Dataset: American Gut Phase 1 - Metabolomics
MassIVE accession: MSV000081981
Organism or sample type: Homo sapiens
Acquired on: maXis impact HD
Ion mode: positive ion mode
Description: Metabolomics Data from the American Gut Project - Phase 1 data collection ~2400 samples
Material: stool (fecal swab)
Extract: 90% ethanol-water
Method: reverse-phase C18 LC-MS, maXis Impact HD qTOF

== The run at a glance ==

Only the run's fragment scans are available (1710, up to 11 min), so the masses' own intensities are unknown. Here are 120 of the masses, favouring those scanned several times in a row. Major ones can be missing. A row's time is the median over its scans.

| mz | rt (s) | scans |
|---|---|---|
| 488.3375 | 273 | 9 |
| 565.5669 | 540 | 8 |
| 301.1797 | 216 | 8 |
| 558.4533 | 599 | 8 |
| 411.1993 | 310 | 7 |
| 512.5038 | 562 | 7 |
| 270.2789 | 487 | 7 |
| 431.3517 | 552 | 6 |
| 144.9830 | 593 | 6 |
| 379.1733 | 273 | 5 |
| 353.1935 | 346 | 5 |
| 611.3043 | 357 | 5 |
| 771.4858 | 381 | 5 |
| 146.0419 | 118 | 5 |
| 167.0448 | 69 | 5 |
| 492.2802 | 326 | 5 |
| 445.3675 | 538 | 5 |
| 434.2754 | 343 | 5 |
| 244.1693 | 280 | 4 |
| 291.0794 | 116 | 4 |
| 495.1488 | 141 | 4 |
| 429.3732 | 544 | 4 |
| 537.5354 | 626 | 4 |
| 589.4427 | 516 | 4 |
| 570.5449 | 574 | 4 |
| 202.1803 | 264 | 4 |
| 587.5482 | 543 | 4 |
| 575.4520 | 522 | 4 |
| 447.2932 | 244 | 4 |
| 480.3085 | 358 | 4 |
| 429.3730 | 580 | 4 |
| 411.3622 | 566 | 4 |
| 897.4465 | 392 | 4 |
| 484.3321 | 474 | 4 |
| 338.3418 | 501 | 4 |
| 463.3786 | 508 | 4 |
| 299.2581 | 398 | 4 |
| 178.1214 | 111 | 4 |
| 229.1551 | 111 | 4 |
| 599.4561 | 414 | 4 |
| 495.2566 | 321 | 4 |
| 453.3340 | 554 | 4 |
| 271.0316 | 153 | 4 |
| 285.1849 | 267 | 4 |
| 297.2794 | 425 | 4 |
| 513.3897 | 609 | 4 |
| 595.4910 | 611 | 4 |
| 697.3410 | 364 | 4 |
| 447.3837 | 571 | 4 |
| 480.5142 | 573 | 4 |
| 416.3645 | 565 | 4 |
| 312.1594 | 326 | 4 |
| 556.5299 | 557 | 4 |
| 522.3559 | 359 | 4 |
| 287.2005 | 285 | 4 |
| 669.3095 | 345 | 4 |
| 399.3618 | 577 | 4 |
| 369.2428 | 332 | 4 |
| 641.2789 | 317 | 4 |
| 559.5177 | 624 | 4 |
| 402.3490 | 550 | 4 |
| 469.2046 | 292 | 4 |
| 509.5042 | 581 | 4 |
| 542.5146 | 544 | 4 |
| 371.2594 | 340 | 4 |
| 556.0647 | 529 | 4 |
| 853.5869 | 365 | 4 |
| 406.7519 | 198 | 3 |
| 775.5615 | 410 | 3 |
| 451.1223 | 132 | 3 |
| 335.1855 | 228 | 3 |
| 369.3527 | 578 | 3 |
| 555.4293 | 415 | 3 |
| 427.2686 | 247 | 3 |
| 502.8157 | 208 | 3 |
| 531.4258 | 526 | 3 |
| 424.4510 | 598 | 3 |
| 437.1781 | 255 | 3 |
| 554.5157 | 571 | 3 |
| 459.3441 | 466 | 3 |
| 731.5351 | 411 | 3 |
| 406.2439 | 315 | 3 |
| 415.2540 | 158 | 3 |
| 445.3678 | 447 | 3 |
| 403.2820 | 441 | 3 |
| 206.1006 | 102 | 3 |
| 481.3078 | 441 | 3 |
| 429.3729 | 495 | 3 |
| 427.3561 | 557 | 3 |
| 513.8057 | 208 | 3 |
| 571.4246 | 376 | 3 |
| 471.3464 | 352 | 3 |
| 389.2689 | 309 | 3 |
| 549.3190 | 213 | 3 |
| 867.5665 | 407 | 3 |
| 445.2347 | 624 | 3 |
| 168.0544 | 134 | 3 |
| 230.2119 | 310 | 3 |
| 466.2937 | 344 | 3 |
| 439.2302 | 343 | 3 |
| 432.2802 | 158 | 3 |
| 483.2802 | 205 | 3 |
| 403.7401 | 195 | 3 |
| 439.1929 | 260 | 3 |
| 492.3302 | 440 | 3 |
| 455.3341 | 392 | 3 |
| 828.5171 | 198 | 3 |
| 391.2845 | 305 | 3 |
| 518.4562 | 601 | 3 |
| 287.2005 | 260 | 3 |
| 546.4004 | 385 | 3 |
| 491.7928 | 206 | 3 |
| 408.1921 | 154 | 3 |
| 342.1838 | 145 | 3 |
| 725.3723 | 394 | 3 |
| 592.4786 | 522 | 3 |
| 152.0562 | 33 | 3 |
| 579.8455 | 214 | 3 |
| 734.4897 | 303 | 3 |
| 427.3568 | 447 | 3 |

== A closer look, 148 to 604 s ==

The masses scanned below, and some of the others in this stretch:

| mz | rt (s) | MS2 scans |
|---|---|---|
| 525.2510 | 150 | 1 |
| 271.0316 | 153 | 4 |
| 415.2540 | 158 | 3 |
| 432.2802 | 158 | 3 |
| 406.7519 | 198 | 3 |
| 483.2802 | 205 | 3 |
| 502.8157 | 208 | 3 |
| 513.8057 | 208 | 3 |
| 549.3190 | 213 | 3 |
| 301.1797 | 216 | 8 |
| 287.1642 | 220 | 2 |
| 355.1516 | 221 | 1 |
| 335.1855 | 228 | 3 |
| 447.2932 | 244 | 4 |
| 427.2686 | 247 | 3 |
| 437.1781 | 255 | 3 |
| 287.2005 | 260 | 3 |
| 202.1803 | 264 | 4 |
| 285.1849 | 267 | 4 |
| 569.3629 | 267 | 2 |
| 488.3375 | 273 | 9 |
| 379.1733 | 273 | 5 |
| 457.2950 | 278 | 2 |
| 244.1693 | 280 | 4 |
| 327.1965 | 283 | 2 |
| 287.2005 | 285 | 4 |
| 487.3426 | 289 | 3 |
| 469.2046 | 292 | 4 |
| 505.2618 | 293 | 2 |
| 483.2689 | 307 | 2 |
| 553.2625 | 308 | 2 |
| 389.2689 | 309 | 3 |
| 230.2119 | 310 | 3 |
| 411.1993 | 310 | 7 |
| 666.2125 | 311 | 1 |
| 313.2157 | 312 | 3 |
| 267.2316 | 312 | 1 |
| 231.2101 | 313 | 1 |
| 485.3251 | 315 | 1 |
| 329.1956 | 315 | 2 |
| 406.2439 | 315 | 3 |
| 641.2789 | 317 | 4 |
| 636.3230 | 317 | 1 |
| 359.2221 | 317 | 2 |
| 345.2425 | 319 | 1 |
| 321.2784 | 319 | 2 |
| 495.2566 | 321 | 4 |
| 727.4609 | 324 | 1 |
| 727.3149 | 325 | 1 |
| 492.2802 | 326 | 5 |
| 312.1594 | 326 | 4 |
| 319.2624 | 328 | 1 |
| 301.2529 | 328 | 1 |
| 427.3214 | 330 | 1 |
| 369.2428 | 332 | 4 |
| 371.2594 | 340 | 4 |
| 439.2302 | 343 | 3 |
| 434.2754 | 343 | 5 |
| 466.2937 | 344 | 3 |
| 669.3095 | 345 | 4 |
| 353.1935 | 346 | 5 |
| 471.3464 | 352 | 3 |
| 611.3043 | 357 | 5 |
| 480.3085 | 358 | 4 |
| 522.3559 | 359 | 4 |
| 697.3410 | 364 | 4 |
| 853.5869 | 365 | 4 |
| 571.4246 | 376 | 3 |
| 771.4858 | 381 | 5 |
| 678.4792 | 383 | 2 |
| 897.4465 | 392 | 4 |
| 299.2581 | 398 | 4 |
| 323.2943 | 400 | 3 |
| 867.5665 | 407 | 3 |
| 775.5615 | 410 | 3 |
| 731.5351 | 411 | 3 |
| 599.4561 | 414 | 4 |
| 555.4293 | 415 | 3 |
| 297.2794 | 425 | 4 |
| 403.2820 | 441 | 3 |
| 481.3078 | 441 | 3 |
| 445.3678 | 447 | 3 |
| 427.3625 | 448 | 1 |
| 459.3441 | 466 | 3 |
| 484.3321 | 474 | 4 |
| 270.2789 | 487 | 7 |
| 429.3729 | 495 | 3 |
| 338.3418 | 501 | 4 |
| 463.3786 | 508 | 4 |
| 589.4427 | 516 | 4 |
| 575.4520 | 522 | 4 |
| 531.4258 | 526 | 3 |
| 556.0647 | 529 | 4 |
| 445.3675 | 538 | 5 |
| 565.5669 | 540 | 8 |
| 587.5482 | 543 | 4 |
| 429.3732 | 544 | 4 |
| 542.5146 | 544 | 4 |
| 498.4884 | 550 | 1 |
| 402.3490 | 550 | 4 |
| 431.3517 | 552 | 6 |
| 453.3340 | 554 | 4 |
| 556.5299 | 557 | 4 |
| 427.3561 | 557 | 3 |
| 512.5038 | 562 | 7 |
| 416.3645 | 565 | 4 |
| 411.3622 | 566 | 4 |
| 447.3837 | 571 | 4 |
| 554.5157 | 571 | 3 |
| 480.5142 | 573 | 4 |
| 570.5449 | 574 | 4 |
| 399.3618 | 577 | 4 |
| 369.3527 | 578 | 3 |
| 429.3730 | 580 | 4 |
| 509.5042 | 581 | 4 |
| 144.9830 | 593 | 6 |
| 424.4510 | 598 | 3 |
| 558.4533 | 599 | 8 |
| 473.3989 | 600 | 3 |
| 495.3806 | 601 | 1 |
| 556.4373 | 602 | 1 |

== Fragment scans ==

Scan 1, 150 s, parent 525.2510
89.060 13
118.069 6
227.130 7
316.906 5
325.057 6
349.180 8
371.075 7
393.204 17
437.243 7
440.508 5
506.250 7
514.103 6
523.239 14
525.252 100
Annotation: Formula C26H30F2N8O2 ([M+H]+), rings plus double bonds: 15. No structure assigned.
Fragment ions:
  525.252: C26H31F2N8O2+ (precursor)
  506.250: C26H31FN8O2+•
  437.243: C24H30FN6O+ (loss of C2HFN2O)
  393.204: C21H25N6O2+ (loss of C5H6F2N2)
  349.180: C21H22FN4+ (loss of C5H9FN4O2)
  325.057: C13H6FN8O2+

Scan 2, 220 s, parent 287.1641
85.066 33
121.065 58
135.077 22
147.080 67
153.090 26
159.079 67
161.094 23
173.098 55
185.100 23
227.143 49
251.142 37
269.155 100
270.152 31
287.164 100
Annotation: Neutral losses: 2 H2O to 251.142, C2H4O2 to 227.143. By mass alone: 121.065 C8H9O+.

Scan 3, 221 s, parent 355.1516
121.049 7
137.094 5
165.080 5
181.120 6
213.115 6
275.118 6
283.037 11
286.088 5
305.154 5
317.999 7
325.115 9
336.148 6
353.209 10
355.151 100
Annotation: Composition C19H24NaO5+; not identified further. This ion alone may not settle the call.

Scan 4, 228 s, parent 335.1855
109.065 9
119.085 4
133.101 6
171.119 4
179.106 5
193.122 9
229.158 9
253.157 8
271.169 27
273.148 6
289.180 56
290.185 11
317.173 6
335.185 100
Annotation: Composition C19H27O5+; not identified further. (p = 1.00).
Fragment ions:
  335.185: C19H27O5+ (precursor)
  317.173: C19H25O4+ (loss of H2O)
  289.180: C18H25O3+ (loss of CH2O2)
  273.148: C17H21O3+ (loss of C2H6O2)
  271.169: C18H23O2+ (loss of CH2O2 + H2O)
  253.157: C18H21O+
  229.158: C16H21O+ (loss of C3H6O4)
  193.122: C12H17O2+ (loss of C7H10O3)
  179.106: C11H15O2+ (loss of C8H12O3)
  133.101: C10H13+
  119.085: C9H11+
  109.065: C7H9O+

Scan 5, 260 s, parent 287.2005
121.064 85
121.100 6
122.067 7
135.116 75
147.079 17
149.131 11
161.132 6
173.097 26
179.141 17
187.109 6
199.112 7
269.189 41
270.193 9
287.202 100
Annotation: Composition C19H27O2+; not identified further. (p = 1.00).
Fragment ions:
  287.202: C19H27O2+ (precursor)
  269.189: C19H25O+ (loss of H2O)
  199.112: C14H15O+ (loss of C5H12O)
  179.141: C12H19O+ (loss of C7H8O)
  161.132: C12H17+ (loss of C7H10O2)
  149.131: C11H17+ (loss of C8H10O2)
  135.116: C10H15+ (loss of C9H12O2)
  121.100: C9H13+ (loss of C10H14O2)
  121.064: C8H9O+ (loss of C11H18O)

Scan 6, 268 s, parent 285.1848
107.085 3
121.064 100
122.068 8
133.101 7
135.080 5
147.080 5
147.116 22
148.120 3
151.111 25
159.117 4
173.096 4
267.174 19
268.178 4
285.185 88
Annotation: [M+H]+, C19H24O2, C1=C2CCC3C(CCC4(C)C(=O)CCC34)C2(C)C=CC1=O, Androsta-1,4-Dien-3,17-Dione [level 2].
Fragment ions:
  285.185: C19H25O2+ (precursor)
  267.174: C19H23O+ (loss of H2O)
  173.096: C12H13O+ (loss of C7H12O)
  151.111: C10H15O+ (loss of C9H10O)
  147.116: C11H15+ (loss of C8H10O2)
  147.080: C10H11O+ (loss of C9H14O)
  135.080: C9H11O+ (loss of C10H14O)
  133.101: C10H13+ (loss of C9H12O2)
  121.064: C8H9O+ (loss of C11H16O)
  107.085: C8H11+ (loss of C11H14O2)

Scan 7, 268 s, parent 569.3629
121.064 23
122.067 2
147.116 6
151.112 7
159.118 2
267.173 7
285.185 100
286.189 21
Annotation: Comes out with scan 6, and the two masses fit one molecule, C19H24O2, as [M+H]+ there and [2M+H]+ here. So this ion is probably C38H49O4+.
Fragment ions:
  285.185: C19H25O2+
  267.173: C19H23O+
  151.112: C10H15O+
  147.116: C11H15+
  121.064: C8H9O+

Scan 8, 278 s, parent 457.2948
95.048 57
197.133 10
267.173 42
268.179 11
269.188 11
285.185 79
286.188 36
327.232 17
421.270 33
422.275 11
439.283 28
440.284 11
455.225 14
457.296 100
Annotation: Composition C28H41O5+; not identified further. (p = 0.99).
Fragment ions:
  457.296: C28H41O5+ (precursor)
  439.283: C28H39O4+ (loss of H2O)
  421.270: C28H37O3+ (loss of 2 H2O)
  327.232: C22H31O2+ (loss of C6H10O3)
  285.185: C19H25O2+ (loss of C9H16O3)
  269.188: C19H25O+ (loss of C9H16O4)
  267.173: C19H23O+ (loss of C9H18O4)

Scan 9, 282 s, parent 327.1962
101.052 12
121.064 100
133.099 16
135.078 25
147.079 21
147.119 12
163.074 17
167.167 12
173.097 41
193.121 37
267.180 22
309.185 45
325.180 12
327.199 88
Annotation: Neutral losses: H2O to 309.185.

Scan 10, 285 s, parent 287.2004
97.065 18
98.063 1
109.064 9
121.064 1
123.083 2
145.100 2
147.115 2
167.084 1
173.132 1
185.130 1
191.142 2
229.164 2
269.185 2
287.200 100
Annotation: Composition C19H27O2+; not identified further. (p = 1.00).
Chance of each structure:
  4-Androstene-3,17-dione, CC12CCC3C(CCC4=CC(=O)CCC43C)C1CCC2=O as [M+H]+ 0.25
  11beta,17beta-dihydroxyandrost-4-ene-3-one, CC12CCC(=O)C=C1CCC1C2C(O)CC2(C)C(O)CCC12 as [M+H-H2O]+ 0.08
  CC1C(=O)CCC2C1CC1C2CCC2=CC(=O)CCC21C as [M+H]+ 0.07
  none of these 0.60
Fragment ions:
  287.200: C19H27O2+ (precursor)
  191.142: C13H19O+ (loss of C6H8O)
  173.132: C13H17+ (loss of C6H10O2)
  147.115: C11H15+ (loss of C8H12O2)
  145.100: C11H13+ (loss of C8H14O2)
  121.064: C8H9O+ (loss of C11H18O)
  109.064: C7H9O+ (loss of C12H18O)
  97.065: C6H9O+ (loss of C13H18O)

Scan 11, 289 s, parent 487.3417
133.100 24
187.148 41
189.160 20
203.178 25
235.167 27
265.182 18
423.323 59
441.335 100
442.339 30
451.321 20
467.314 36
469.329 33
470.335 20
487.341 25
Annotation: Composition C30H47O5+; not identified further. (p = 0.99).
Fragment ions:
  487.341: C30H47O5+ (precursor)
  470.335: C30H46O4+•
  469.329: C30H45O4+ (loss of H2O)
  451.321: C30H43O3+ (loss of 2 H2O)
  441.335: C29H45O3+ (loss of CH2O2)
  423.323: C29H43O2+ (loss of CH2O2 + H2O)
  235.167: C15H23O2+
  203.178: C15H23+
  187.148: C14H19+

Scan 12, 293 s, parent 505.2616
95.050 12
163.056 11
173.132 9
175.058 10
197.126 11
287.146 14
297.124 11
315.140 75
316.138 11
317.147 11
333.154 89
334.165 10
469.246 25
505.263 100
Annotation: By mass alone: 173.132 C13H17+.

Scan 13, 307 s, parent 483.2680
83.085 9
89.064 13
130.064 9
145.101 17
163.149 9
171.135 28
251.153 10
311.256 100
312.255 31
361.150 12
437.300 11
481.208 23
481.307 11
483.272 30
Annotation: By mass alone: 163.149 C12H19+, 145.101 C11H13+, 83.085 C6H11+.

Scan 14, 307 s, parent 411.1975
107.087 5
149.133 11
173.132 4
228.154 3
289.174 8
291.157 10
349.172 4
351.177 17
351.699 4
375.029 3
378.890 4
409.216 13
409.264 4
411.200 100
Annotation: Ion formula probably C19H32NaO8+. This scan alone may not settle the call.

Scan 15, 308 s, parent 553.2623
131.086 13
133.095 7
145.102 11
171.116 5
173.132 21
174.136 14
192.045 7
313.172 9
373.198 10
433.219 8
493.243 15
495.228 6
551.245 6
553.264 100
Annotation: Composition C26H42NaO11+; not identified further. This scan alone may not settle the call.

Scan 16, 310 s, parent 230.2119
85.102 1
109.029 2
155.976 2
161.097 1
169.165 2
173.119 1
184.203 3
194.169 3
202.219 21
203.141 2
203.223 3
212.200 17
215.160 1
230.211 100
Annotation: Composition C13H28NO2+; not identified further. This scan alone may not settle the call.

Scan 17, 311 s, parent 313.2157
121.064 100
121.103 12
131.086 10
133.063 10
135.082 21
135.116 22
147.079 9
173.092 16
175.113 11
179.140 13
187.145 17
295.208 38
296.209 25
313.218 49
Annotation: Composition C21H29O2+; not identified further. This scan alone may not settle the call.

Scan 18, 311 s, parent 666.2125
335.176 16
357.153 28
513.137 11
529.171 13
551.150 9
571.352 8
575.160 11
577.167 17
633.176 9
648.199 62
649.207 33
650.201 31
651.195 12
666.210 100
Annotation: Ion formula probably C29H35F3N7O4S2+. (p = 0.51).
Fragment ions:
  666.210: C29H35F3N7O4S2+ (precursor)
  649.207: C29H34F3N7O3S2+•
  648.199: C29H33F3N7O3S2+ (loss of H2O)
  633.176: C28H30F3N7O3S2+•
  577.167: C26H28F3N6O2S2+ (loss of C3H7NO2)
  575.160: C27H29F2N4O4S2+ (loss of C2H6FN3)

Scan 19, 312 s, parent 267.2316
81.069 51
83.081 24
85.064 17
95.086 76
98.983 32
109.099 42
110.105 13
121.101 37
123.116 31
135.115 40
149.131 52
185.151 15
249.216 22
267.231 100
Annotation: Composition C17H31O2+; not identified further. This scan alone may not settle the call.

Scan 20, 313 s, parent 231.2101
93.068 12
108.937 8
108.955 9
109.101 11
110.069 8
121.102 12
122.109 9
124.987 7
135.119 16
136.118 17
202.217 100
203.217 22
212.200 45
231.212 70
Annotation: Composition C17H27+; not identified further. This scan alone may not settle the call.

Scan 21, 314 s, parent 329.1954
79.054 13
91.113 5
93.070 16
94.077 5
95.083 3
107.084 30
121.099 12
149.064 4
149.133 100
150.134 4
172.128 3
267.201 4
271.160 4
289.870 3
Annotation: Composition C17H29O6+; not identified further. This scan alone may not settle the call. (p = 0.91).
Fragment ions:
  149.133: C11H17+ (loss of C6H12O6)
  107.084: C8H11+
  93.070: C7H9+
  79.054: C6H7+

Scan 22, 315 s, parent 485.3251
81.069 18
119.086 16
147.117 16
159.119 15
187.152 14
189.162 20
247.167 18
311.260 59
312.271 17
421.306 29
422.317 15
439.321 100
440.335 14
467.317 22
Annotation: C30H45O5+; most likely C30H44O5 as [M+H]+. No structure assigned.

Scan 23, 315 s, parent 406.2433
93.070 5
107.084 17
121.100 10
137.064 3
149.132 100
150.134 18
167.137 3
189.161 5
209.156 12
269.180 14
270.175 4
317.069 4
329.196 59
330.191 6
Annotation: C19H36NO8+; most likely C19H32O8 as [M+NH4]+. No structure assigned. This scan alone may not settle the call. (p = 0.75).
Fragment ions:
  330.191: C16H28NO6+ (loss of C3H8O2)
  329.196: C17H29O6+ (loss of C2H7NO2)
  149.132: C11H17+
  121.100: C9H13+
  93.070: C7H9+

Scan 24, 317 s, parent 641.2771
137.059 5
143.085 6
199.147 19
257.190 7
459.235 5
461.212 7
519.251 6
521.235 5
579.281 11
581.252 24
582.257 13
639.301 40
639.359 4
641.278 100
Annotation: Ion formula probably C29H46NaO14+. (p = 0.56).
Fragment ions:
  641.278: C29H46NaO14+ (precursor)
  581.252: C27H42NaO12+ (loss of C2H4O2)
  461.212: C23H34NaO8+ (loss of C6H12O6)
  257.190: C18H25O+
  199.147: C15H19+
  143.085: C11H11+
  137.059: C8H9O2+

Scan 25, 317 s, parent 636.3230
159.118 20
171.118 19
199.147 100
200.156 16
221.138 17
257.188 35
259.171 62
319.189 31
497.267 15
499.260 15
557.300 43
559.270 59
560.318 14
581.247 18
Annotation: Ion formula probably C29H50NO14+. This ion alone may not settle the call. (p = 0.57).
Fragment ions:
  560.318: C28H48O11+•
  559.270: C27H43O12+ (loss of C2H7NO2)
  319.189: C19H27O4+
  257.188: C18H25O+
  221.138: C10H21O5+
  200.156: C15H20+•
  199.147: C15H19+

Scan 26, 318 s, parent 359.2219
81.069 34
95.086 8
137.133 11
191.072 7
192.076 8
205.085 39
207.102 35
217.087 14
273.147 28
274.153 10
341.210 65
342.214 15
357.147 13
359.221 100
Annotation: C22H31O4+; most likely C22H30O4 as [M+H]+. No structure assigned. (p = 0.93).
Chance of each structure for C22H30O4 [M+H]+:
  Cannabidiolic acid, C=C(C)C1CCC(C)=CC1c1c(O)cc(CCCCC)c(C(=O)O)c1O 0.11
  delta(9)-Tetrahydrocannabinolic acid, CCCCCc1cc2c(c(O)c1C(=O)O)C1C=C(C)CCC1C(C)(C)O2 0.08
  Thca-b, CCCCCc1cc(O)c2c(c1C(=O)O)OC(C)(C)C1CCC(C)=CC21 0.03
  none of these 0.78
Fragment ions:
  359.221: C22H31O4+ (precursor)
  341.210: C22H29O3+ (loss of H2O)
  273.147: C17H21O3+ (loss of C5H10O)
  207.102: C12H15O3+ (loss of C10H16O)
  205.085: C12H13O3+ (loss of C10H18O)
  137.133: C10H17+
  81.069: C6H9+

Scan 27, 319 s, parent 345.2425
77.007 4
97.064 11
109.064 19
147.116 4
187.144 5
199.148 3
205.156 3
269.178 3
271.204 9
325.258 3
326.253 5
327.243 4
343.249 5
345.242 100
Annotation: Tentatively Testosterone propionate, CCC(=O)OC1CCC2C3CCC4=CC(=O)CCC4(C)C3CCC12C or a related isomer (C22H32O3, [M+H]+).

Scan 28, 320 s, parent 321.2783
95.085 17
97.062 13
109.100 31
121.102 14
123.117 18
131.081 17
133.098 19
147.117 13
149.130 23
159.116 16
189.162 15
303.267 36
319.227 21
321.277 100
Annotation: Composition C21H37O2+; not identified further.

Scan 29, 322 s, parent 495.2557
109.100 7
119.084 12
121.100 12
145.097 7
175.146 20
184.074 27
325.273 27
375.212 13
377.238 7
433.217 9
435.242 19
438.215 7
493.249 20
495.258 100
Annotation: By mass alone: 121.100 C9H13+, 119.084 C9H11+.

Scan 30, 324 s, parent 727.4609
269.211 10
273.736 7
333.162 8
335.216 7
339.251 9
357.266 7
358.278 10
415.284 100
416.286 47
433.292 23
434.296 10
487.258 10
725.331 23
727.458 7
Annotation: No annotation.

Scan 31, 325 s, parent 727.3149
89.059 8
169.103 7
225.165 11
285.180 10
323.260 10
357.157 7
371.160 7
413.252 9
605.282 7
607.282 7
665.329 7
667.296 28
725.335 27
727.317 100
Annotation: Ion formula probably C33H52NaO16+. This scan alone may not settle the call.

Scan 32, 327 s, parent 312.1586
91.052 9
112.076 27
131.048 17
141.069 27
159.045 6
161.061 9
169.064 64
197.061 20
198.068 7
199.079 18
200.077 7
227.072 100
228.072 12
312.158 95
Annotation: Composition C19H22NO3+; not identified further. This scan alone may not settle the call.

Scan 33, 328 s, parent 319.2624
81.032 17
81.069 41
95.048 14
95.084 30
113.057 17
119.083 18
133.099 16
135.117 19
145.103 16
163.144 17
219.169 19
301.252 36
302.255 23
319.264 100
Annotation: Composition C21H35O2+; not identified further. This scan alone may not settle the call.

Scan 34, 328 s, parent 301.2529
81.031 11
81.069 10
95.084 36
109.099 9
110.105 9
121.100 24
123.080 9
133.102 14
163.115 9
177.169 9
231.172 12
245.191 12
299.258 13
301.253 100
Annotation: Composition C21H33O+; not identified further.

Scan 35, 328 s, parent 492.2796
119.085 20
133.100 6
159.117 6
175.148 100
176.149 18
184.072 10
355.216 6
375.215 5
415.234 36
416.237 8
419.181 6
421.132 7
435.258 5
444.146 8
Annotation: Ion formula probably C23H42NO10+. (p = 0.60).
Fragment ions:
  435.258: C21H39O9+ (loss of C2H3NO)
  415.234: C21H35O8+ (loss of C2H7NO2)
  375.215: C22H31O5+
  175.148: C13H19+
  133.100: C10H13+
  119.085: C9H11+

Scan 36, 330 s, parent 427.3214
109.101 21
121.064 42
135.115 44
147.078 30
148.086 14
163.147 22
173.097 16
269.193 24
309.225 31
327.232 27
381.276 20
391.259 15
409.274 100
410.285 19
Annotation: Ion formula probably C28H43O3+. Much of the strong signal is not assigned to this ion.

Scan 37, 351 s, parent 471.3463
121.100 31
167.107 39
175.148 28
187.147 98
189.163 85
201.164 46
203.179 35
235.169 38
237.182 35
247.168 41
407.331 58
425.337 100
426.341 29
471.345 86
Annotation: Composition C30H47O4+; not identified further. (p = 1.00).
Fragment ions:
  471.345: C30H47O4+ (precursor)
  425.337: C29H45O2+ (loss of CH2O2)
  407.331: C29H43O+ (loss of CH2O2 + H2O)
  247.168: C16H23O2+
  235.169: C15H23O2+
  203.179: C15H23+
  201.164: C15H21+
  189.163: C14H21+
  187.147: C14H19+
  175.148: C13H19+
  167.107: C10H15O2+
  121.100: C9H13+

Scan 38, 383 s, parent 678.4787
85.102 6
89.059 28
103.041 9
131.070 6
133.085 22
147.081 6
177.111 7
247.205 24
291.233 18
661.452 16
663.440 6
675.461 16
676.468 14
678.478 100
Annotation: Composition C35H68NO11+; not identified further. (p = 0.96). Likely class: Phenol ethers.
Fragment ions:
  678.478: C35H68NO11+ (precursor)
  661.452: C35H65O11+ (loss of NH3)
  247.205: C17H27O+
  177.111: C8H17O4+
  133.085: C6H13O3+
  131.070: C6H11O3+
  89.059: C4H9O2+

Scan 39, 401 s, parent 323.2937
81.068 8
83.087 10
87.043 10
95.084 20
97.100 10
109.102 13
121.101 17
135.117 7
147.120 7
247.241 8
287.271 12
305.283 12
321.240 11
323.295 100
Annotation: Composition C21H39O2+; not identified further. (p = 0.99).
Fragment ions:
  323.295: C21H39O2+ (precursor)
  305.283: C21H37O+ (loss of H2O)
  287.271: C21H35+ (loss of 2 H2O)
  247.241: C18H31+ (loss of C3H8O2)
  121.101: C9H13+
  97.100: C7H13+
  95.084: C7H11+

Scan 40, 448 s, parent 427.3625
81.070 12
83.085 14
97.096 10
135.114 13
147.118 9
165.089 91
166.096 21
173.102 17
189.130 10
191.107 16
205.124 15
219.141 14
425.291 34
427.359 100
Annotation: By mass alone: 173.102 C6H13N4O2+, 83.085 C6H11+, 81.070 C6H9+.

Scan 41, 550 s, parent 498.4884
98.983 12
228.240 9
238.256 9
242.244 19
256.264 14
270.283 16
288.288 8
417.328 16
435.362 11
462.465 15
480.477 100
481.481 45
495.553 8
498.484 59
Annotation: Composition C31H64NO3+; not identified further. (p = 0.95).
Fragment ions:
  498.484: C31H64NO3+ (precursor)
  480.477: C31H62NO2+ (loss of H2O)
  462.465: C31H60NO+ (loss of 2 H2O)
  288.288: C17H38NO2+
  256.264: C16H34NO+

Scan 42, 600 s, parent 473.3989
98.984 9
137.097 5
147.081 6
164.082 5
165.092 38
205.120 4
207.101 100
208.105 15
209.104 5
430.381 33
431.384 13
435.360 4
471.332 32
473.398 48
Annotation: Tentatively alpha-TOCHOPHERYL ACETATE, CC(=O)Oc1c(C)c(C)c2c(c1C)CCC(C)(CCCC(C)CCCC(C)CCCC(C)C)O2 or a related isomer (C31H52O3, [M+H]+). This scan alone may not settle the call. (p = 0.54).
Fragment ions:
  473.398: C31H53O3+ (precursor)
  430.381: C29H50O2+•
  207.101: C12H15O3+
  205.120: C13H17O2+
  147.081: C10H11O+

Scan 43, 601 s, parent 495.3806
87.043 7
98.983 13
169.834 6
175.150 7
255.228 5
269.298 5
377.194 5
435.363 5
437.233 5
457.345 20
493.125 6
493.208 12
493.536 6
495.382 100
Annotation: Appears at about the same time as scan 42, and together they fit one molecule, C31H52O3, as [M+H]+ there and [M+Na]+ here. So this ion is probably C31H52NaO3+.

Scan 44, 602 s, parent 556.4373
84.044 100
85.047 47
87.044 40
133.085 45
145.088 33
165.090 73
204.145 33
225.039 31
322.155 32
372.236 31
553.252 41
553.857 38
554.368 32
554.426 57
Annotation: By mass alone: 87.044 C4H7O2+, 84.044 C4H6NO+.

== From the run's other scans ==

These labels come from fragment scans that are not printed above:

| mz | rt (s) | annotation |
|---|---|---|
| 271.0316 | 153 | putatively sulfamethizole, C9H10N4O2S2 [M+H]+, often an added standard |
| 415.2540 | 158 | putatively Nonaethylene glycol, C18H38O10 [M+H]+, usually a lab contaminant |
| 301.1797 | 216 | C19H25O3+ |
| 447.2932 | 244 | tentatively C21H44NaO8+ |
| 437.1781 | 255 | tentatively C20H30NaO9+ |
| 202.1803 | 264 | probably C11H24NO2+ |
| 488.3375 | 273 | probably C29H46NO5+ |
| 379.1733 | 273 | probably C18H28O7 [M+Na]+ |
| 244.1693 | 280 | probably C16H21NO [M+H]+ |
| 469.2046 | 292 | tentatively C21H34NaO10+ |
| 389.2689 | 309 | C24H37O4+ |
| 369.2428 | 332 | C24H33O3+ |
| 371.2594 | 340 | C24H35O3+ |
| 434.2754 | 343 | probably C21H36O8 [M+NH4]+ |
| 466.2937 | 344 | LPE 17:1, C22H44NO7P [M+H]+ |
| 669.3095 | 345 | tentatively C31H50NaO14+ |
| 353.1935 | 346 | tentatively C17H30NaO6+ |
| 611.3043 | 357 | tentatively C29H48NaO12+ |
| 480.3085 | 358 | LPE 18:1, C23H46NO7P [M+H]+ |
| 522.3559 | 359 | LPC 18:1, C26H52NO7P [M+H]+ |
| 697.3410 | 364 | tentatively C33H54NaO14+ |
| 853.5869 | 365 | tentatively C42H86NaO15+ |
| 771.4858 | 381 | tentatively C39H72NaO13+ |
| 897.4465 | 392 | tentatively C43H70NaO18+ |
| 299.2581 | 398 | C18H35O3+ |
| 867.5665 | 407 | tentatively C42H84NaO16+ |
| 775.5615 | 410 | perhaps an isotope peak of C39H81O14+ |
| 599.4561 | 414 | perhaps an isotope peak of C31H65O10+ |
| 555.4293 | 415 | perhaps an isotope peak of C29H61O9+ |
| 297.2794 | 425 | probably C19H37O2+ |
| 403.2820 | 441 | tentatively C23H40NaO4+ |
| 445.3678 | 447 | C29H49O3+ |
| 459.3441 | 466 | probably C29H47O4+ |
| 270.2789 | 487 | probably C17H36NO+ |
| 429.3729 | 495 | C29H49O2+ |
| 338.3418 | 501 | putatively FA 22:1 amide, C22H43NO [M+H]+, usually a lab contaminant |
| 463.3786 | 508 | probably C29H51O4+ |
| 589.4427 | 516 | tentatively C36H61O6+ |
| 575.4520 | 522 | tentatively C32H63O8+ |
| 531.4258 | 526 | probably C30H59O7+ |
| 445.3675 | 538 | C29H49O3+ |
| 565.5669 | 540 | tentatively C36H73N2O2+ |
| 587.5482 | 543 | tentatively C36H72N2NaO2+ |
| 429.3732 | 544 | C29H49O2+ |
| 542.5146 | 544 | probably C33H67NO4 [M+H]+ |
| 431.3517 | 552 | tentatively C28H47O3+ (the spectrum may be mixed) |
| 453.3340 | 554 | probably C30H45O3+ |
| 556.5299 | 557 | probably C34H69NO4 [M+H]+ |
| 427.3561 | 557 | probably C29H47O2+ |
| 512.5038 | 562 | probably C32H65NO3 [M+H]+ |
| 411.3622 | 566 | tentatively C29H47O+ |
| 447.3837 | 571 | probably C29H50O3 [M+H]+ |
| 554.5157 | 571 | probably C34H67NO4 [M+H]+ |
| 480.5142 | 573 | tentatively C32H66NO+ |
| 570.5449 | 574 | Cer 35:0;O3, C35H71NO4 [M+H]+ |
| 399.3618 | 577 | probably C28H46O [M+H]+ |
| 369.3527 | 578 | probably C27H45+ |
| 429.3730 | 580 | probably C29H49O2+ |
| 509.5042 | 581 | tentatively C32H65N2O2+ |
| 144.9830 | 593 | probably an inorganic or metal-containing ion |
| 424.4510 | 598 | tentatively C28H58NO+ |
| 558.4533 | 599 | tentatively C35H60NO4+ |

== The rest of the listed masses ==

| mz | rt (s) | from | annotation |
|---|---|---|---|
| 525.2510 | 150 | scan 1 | probably C26H30F2N8O2 [M+H]+ |
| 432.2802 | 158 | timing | probably [M+NH4]+ of the molecule that gives 415.2540 (putatively Nonaethylene glycol), usually a lab contaminant |
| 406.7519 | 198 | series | probably an ethoxylated polymer, one of a series with steps of C2H4O |
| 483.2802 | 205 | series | probably an ethoxylated polymer, one of a series with steps of C2H4O |
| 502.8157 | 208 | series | probably an ethoxylated polymer, one of a series with steps of C2H4O |
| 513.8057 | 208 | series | probably an ethoxylated polymer, one of a series with steps of C2H4O |
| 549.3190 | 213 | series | probably an ethoxylated polymer, one of a series with steps of C2H4O |
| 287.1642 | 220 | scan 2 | not assigned |
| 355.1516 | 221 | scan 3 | probably C19H24NaO5+ |
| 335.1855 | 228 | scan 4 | C19H27O5+ |
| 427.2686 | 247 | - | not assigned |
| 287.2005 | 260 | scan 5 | C19H27O2+ |
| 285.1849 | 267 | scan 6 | putatively Androsta-1,4-Dien-3,17-Dione, C19H24O2 [M+H]+ |
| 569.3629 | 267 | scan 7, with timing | probably [2M+H]+ of the molecule that gives 285.1849 (putatively Androsta-1,4-Dien-3,17-Dione) |
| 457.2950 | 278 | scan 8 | C28H41O5+ |
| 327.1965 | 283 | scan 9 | not assigned |
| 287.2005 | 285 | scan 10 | C19H27O2+ |
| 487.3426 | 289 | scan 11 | C30H47O5+ |
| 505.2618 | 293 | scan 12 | not assigned |
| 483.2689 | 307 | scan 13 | not assigned |
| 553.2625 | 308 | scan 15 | probably C26H42NaO11+ |
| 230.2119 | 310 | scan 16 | probably C13H28NO2+ |
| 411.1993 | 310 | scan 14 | tentatively C19H32NaO8+ |
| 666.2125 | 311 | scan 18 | tentatively C29H35F3N7O4S2+ |
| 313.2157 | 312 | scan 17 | probably C21H29O2+ |
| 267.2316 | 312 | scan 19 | probably C17H31O2+ |
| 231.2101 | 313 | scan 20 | probably C17H27+ |
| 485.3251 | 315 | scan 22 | probably C30H44O5 [M+H]+ |
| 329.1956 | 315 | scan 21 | probably C17H29O6+ |
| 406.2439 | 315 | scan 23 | probably C19H32O8 [M+NH4]+ |
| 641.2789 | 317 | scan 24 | tentatively C29H46NaO14+ |
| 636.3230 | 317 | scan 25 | tentatively C29H50NO14+ |
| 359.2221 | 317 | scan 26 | probably C22H30O4 [M+H]+ |
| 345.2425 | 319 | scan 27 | tentatively Testosterone propionate or an isomer, C22H32O3 [M+H]+ |
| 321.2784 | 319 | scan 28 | probably C21H37O2+ |
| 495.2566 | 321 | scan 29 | not assigned |
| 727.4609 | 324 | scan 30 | not assigned |
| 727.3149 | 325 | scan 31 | tentatively C33H52NaO16+ |
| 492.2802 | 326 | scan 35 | tentatively C23H42NO10+ |
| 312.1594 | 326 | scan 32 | probably C19H22NO3+ |
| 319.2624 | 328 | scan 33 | probably C21H35O2+ |
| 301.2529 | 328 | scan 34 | probably C21H33O+ |
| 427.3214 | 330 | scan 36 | tentatively C28H43O3+ (the spectrum may be mixed) |
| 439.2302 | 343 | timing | probably [M+Na]+ of the molecule that gives 434.2754 (C21H36O8) |
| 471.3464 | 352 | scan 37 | C30H47O4+ |
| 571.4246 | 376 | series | probably an ethoxylated polymer, one of a series with steps of C2H4O |
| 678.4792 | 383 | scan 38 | C35H68NO11+, in a PEG-type series, so probably a contaminant |
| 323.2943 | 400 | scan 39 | C21H39O2+ |
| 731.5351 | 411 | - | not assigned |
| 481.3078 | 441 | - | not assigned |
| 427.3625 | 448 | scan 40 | not assigned |
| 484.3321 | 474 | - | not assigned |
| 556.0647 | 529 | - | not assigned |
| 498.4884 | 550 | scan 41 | C31H64NO3+ |
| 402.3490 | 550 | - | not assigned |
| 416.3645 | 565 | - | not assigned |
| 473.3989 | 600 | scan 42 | tentatively alpha-TOCHOPHERYL ACETATE or an isomer, C31H52O3 [M+H]+ |
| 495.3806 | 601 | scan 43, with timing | probably [M+Na]+ of the molecule that gives 473.3989 (tentatively alpha-TOCHOPHERYL ACETATE or an isomer) |
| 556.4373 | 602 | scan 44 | not assigned |

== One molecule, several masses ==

- At 158 s, 2 masses probably come from one molecule, putatively Nonaethylene glycol (C18H38O10), usually a lab contaminant: 415.2540 [M+H]+ and 432.2802 [M+NH4]+.
- At 267 s, 2 masses probably come from one molecule, putatively Androsta-1,4-Dien-3,17-Dione (C19H24O2): 285.1849 [M+H]+ and 569.3629 [2M+H]+.
- At 343 s, 2 masses probably come from one molecule, C21H36O8: 434.2754 [M+NH4]+ and 439.2302 [M+Na]+.
- At 600 s, 2 masses probably come from one molecule, tentatively alpha-TOCHOPHERYL ACETATE or an isomer (C31H52O3): 473.3989 [M+H]+ and 495.3806 [M+Na]+.